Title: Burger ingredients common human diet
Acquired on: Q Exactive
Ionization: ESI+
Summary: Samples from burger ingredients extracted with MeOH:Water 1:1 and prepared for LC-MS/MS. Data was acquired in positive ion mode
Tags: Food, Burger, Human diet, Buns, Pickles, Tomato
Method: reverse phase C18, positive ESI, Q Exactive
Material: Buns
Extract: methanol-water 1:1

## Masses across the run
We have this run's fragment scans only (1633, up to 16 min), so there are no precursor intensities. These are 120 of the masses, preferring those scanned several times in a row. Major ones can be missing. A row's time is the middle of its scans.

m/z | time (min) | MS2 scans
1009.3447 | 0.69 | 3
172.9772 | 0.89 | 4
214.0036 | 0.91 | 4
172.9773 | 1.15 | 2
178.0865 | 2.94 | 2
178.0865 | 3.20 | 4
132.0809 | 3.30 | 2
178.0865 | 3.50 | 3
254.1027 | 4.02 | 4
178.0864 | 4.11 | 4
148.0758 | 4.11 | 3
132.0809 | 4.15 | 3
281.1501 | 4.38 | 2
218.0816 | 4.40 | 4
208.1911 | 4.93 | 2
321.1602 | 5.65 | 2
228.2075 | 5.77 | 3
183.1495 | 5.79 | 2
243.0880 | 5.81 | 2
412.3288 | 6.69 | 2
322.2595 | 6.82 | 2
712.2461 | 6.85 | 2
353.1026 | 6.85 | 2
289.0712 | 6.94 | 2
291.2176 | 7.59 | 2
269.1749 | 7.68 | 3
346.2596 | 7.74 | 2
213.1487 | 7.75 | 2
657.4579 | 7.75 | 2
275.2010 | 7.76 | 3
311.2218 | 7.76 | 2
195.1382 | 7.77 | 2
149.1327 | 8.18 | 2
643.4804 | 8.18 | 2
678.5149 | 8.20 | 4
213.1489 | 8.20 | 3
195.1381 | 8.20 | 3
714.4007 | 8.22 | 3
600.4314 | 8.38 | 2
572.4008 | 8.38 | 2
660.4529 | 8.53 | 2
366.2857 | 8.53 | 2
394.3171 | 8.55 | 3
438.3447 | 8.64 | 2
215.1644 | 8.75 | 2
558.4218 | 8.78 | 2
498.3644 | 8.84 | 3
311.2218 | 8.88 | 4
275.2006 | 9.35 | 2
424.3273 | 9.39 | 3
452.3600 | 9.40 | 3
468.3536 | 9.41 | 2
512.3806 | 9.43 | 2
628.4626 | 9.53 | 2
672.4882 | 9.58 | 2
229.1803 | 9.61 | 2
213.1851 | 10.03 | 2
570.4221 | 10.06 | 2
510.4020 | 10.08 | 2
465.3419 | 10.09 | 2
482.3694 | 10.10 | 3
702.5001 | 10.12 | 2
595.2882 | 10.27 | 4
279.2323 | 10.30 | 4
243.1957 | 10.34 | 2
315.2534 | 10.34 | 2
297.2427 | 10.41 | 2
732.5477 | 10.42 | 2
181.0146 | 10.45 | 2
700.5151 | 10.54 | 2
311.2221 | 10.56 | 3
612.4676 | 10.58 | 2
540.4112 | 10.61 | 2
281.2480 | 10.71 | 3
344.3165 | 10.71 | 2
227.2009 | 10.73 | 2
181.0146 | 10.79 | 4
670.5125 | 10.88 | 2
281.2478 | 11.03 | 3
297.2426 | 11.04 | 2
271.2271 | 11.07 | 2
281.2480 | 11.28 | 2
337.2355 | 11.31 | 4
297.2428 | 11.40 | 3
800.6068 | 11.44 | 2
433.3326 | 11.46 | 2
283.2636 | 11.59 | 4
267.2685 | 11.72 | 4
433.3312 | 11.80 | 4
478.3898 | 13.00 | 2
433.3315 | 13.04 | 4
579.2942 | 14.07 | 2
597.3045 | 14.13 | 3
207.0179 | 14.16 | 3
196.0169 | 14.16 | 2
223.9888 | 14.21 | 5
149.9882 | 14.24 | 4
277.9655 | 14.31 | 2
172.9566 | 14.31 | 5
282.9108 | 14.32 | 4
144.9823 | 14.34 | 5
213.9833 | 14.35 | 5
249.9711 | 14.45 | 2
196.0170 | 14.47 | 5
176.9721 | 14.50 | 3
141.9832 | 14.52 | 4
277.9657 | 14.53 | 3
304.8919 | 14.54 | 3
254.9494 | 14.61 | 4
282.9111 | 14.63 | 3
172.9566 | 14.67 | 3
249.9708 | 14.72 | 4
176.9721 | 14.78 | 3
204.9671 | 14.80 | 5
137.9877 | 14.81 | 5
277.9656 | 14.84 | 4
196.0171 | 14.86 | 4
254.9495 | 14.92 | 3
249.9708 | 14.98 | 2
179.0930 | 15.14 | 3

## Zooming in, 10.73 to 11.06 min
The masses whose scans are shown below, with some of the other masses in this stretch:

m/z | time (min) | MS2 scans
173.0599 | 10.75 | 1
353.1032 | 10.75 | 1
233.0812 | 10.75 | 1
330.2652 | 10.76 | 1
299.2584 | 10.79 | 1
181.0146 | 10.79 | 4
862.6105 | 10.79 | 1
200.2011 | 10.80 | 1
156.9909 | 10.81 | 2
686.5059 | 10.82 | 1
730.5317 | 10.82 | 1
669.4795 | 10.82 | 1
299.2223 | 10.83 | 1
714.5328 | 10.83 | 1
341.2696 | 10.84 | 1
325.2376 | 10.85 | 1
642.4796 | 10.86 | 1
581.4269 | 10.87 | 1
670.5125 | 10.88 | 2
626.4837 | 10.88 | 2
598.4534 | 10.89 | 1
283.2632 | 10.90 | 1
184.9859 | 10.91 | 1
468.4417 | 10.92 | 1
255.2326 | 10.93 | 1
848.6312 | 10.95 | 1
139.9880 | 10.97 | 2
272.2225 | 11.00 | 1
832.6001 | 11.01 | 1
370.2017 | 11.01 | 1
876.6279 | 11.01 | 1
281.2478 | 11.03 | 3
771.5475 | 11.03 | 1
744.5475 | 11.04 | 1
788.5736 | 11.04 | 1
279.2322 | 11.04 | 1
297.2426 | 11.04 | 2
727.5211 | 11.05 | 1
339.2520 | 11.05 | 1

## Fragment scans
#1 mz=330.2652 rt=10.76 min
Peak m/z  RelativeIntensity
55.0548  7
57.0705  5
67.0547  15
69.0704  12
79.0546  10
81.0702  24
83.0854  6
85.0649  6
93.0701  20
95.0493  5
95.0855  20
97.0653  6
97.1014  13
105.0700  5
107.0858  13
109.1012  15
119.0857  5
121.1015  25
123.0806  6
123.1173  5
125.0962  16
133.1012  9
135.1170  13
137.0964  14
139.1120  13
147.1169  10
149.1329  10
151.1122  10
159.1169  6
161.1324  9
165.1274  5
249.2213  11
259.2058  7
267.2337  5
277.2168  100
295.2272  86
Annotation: [M+NH4]+ of C18H32O4; a weak lead is CCCCCC1OC1CC1OC1CCCCCCCC(=O)O or something close to it. Estimated probability 0.51.
Chance of each structure for C18H32O4 [M+NH4]+:
CCCCCC1OC1CC1OC1CCCCCCCC(=O)O, p=0.41
not listed, p=0.59

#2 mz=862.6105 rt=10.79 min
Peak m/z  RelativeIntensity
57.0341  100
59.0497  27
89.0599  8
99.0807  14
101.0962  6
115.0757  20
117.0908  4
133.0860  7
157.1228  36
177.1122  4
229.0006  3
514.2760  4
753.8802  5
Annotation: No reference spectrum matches. Formula: undetermined. By mass alone: 157.1228 C9H17O2+, 115.0757 C6H11O2+, 99.0807 C6H11O+, 59.0497 C3H7O+, 57.0341 C3H5O+.

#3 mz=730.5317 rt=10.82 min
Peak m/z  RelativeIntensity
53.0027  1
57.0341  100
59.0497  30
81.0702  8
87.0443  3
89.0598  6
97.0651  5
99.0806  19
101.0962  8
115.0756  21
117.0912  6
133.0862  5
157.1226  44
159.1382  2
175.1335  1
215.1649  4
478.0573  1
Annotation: C36H76NO13+; most likely C36H72O13 as [M+NH4]+. No structure assigned. Estimated probability 0.91.
Chance of each structure for C36H72O13 [M+NH4]+:
CC(O)COC(C)COC(C)COC(C)COC(C)COC(C)COC(C)COC(C)COC(C)COC(C)COC(C)COCC1CO1 (in silico), p=0.05
CC(CO)OCC(C)OCC(C)OCC(C)OCC(C)OCC(C)OCC(C)OCC(C)OCC(C)OCC(C)OCC(C)OCC1CO1 (in silico), p=0.04
C=CCOCC(C)OCC(C)OCC(C)OCC(C)OCC(C)OCC(C)OCC(C)OCC(C)OCC(C)OCCOCCOCCO (in silico), p=0.03
not listed, p=0.88

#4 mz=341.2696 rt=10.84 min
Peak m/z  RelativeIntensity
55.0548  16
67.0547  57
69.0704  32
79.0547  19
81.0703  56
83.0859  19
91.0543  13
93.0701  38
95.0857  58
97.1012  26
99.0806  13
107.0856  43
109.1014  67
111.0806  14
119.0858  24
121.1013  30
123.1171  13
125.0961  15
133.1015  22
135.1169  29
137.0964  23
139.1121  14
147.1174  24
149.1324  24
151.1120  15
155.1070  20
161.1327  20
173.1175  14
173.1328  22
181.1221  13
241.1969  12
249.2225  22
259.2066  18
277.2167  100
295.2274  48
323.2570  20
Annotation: A weak lead: FA 18:2;O2 ethyl ester, C20H36O4, [M+H]+. Estimated probability 0.50.

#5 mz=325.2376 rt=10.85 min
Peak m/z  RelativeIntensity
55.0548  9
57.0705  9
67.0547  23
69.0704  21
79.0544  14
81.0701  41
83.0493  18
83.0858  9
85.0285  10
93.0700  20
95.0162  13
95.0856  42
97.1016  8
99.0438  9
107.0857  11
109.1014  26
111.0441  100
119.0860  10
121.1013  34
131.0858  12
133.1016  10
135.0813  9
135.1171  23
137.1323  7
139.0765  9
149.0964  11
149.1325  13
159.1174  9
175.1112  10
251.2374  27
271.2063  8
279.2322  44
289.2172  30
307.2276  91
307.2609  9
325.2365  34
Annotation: Composition C19H33O4+; not identified further. Estimated probability 1.00.

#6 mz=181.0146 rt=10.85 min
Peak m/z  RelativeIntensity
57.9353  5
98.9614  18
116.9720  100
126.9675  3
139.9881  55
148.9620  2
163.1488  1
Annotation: Likely inorganic or metal-containing ion. Estimated probability 0.80.

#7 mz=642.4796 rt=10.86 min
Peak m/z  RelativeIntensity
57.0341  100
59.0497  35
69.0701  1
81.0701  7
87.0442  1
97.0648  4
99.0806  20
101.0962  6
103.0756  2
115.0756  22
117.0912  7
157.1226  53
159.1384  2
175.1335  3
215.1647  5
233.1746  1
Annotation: C32H68NO11+; most likely C32H64O11 as [M+NH4]+. No structure assigned. Estimated probability 0.82. Likely class: Organooxygen compounds.
Chance of each structure for C32H64O11 [M+NH4]+:
C=COC(C)COC(C)COC(C)COC(C)COC(C)COC(C)COC(C)COC(C)COC(C)COC(C)CO, p=0.16
C=CCOC(C)COC(C)COC(C)COC(C)COC(C)COC(C)COC(C)COC(C)COC(C)COCCO (in silico), p=0.05
C=COCC(C)OCC(C)OCC(C)OCC(C)OCC(C)OCC(C)OCC(C)OCC(C)OCC(C)OCC(C)O (in silico), p=0.04
not listed, p=0.75

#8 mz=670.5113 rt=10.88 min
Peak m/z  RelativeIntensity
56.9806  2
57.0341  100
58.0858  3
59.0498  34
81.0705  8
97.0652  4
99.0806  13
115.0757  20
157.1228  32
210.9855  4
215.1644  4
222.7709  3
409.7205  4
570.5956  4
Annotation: C34H72NO11+; most likely C34H68O11 as [M+NH4]+. No structure assigned. Estimated probability 0.79.

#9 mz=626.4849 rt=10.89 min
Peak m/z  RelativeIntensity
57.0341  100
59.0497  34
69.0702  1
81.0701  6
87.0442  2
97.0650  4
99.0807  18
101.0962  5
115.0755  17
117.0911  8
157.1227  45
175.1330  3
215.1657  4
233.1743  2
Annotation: Ion formula probably C32H68NO10+. Estimated probability 0.85. Likely class: Organooxygen compounds.
Chance of each structure for C32H64O10 [M+NH4]+:
C=CCOC(C)COC(C)COC(C)COC(C)COC(C)COC(C)COC(C)COC(C)COC(C)COCC (in silico), p=0.08
C=CCOCC(C)OCC(C)OCC(C)OCC(C)OCC(C)OCC(C)OCC(C)OCC(C)OCC(C)OCC (in silico), p=0.04
not listed, p=0.88

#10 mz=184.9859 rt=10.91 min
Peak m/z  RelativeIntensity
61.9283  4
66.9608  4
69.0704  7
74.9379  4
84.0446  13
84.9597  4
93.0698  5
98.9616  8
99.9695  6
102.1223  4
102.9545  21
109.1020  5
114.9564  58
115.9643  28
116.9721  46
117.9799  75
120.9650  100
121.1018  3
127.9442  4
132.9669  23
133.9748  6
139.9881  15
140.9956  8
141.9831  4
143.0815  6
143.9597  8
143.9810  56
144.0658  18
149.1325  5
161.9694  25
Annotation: Likely inorganic or metal-containing ion. Estimated probability 0.80.

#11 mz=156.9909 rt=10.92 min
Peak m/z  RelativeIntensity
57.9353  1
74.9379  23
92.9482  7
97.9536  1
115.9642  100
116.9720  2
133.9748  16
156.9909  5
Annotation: Likely inorganic or metal-containing ion. Estimated probability 0.80.

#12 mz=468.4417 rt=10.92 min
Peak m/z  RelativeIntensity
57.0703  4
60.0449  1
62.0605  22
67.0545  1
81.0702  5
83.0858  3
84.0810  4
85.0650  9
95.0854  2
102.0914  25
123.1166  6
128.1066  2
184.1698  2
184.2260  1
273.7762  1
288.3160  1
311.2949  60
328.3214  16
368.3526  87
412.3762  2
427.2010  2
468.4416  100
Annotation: [M+H]+ of C29H57NO3; probably CCCCCCCCCCCCCCCCCC(=O)OCCN1C(C)(C)CC(O)CC1(C)C or a near isomer. Estimated probability 0.72. Likely class: Fatty Acyls.

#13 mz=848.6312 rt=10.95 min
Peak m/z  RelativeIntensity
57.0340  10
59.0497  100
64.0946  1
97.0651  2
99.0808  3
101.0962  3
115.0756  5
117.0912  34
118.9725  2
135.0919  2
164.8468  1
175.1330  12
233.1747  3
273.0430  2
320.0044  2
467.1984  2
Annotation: Likely CC(O)COC(C)COC(C)COC(C)COC(C)COC(C)COC(C)COC(C)COC(C)COC(C)COC(C)COC(C)COC(C)COC(C)CO (C42H86O15, [M+NH4]+). Estimated probability 0.80. Likely class: Organooxygen compounds.
Chance of each structure for C42H86O15 [M+NH4]+:
CC(O)COC(C)COC(C)COC(C)COC(C)COC(C)COC(C)COC(C)COC(C)COC(C)COC(C)COC(C)COC(C)COC(C)CO, p=0.80
not listed, p=0.20

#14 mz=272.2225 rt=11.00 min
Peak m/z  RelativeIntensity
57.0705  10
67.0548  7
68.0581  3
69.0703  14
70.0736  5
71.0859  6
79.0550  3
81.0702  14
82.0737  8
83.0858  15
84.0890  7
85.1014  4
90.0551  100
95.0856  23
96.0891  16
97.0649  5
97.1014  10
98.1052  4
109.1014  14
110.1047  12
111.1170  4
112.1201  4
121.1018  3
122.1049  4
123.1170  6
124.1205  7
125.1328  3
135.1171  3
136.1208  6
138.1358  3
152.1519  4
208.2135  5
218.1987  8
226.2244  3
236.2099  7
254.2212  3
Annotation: A weak lead: FA 12:0 amide of alanine, C15H29NO3, [M+H]+. Estimated probability 0.59.

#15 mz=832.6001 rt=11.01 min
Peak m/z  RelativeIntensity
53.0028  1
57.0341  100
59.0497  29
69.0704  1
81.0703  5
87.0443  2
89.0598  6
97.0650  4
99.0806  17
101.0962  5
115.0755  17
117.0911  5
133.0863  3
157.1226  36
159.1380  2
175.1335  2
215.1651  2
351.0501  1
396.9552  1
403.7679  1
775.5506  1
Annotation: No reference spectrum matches. Formula: undetermined. By mass alone: 157.1226 C9H17O2+, 115.0755 C6H11O2+, 99.0806 C6H11O+, 59.0497 C3H7O+, 57.0341 C3H5O+.

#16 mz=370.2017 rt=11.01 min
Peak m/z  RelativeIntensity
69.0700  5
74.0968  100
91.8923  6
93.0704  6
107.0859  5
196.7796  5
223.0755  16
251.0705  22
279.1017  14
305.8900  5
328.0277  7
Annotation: Ion formula probably C22H28NO4+. Another ion of the same compound would help confirm this. Estimated probability 0.76.

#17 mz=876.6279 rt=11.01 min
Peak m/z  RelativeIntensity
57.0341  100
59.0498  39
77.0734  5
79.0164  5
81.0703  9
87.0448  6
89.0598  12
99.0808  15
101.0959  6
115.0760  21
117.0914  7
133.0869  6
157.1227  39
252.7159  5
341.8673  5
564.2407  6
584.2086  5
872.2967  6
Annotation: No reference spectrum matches. Formula: undetermined. By mass alone: 157.1227 C9H17O2+, 115.0760 C6H11O2+, 99.0808 C6H11O+, 59.0498 C3H7O+, 57.0341 C3H5O+.

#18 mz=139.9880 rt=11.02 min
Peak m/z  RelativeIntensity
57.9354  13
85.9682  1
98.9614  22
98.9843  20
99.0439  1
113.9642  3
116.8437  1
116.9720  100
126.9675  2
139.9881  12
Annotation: Likely inorganic or metal-containing ion. Estimated probability 0.80.

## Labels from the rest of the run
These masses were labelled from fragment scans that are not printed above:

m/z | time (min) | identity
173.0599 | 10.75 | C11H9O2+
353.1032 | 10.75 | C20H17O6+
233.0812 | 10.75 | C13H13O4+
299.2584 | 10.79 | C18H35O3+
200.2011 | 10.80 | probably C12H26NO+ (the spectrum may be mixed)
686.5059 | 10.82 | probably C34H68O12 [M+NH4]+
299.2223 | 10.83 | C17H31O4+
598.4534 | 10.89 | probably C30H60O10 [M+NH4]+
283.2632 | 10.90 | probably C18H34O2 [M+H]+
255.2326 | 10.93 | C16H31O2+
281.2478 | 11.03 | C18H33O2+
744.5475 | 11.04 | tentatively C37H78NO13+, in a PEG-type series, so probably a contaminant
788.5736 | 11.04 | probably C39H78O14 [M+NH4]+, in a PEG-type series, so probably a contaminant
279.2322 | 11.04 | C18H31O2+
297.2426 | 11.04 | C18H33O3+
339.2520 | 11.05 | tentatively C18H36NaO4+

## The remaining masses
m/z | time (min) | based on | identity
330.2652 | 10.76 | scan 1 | tentatively CCCCCC1OC1CC1OC1CCCCCCCC(=O)O or an isomer, C18H32O4 [M+NH4]+
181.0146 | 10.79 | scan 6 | probably an inorganic or metal-containing ion
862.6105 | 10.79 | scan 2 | unlabelled
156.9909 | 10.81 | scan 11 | probably an inorganic or metal-containing ion
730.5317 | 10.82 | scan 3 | probably C36H72O13 [M+NH4]+
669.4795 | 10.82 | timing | probably [M+H]+ of the molecule that gives 686.5059 (C34H68O12)
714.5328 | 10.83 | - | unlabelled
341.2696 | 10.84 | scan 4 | tentatively FA 18:2;O2 ethyl ester, C20H36O4 [M+H]+
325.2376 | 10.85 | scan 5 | C19H33O4+
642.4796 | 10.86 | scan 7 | probably C32H64O11 [M+NH4]+
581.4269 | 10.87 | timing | probably [M+H]+ of the molecule that gives 598.4534 (C30H60O10)
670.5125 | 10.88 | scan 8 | probably C34H68O11 [M+NH4]+
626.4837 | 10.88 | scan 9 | tentatively C32H68NO10+
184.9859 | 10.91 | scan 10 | probably an inorganic or metal-containing ion
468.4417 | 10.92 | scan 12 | likely CCCCCCCCCCCCCCCCCC(=O)OCCN1C(C)(C)CC(O)CC1(C)C or an isomer, C29H57NO3 [M+H]+, usually a lab contaminant
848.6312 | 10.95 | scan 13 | likely CC(O)COC(C)COC(C)COC(C)COC(C)COC(C)COC(C)COC(C)COC(C)COC(C)COC(C)COC(C)COC(C)COC(C)CO, C42H86O15 [M+NH4]+, usually a lab contaminant
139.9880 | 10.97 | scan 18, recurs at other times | probably an inorganic or metal-containing ion (perhaps background, or a peak's tail)
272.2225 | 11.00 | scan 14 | tentatively FA 12:0 amide of alanine, C15H29NO3 [M+H]+
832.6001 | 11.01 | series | probably an ethoxylated polymer, in a series with steps of C2H4O
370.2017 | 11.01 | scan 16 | tentatively C22H28NO4+
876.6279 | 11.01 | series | probably an ethoxylated polymer, in a series with steps of C2H4O
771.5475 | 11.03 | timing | probably [M+H]+ of the molecule that gives 788.5736 (C39H78O14), in a PEG-type series, so probably a contaminant
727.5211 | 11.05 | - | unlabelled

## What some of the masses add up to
- At 10.82 min, 2 masses probably come from one molecule, C34H68O12: 686.5059 [M+NH4]+ and 669.4795 [M+H]+.
- At 10.89 min, 2 masses probably come from one molecule, C30H60O10: 598.4534 [M+NH4]+ and 581.4269 [M+H]+.
- At 11.04 min, 2 masses probably come from one molecule, C39H78O14, in a PEG-type series, so probably a contaminant: 788.5736 [M+NH4]+ and 771.5475 [M+H]+.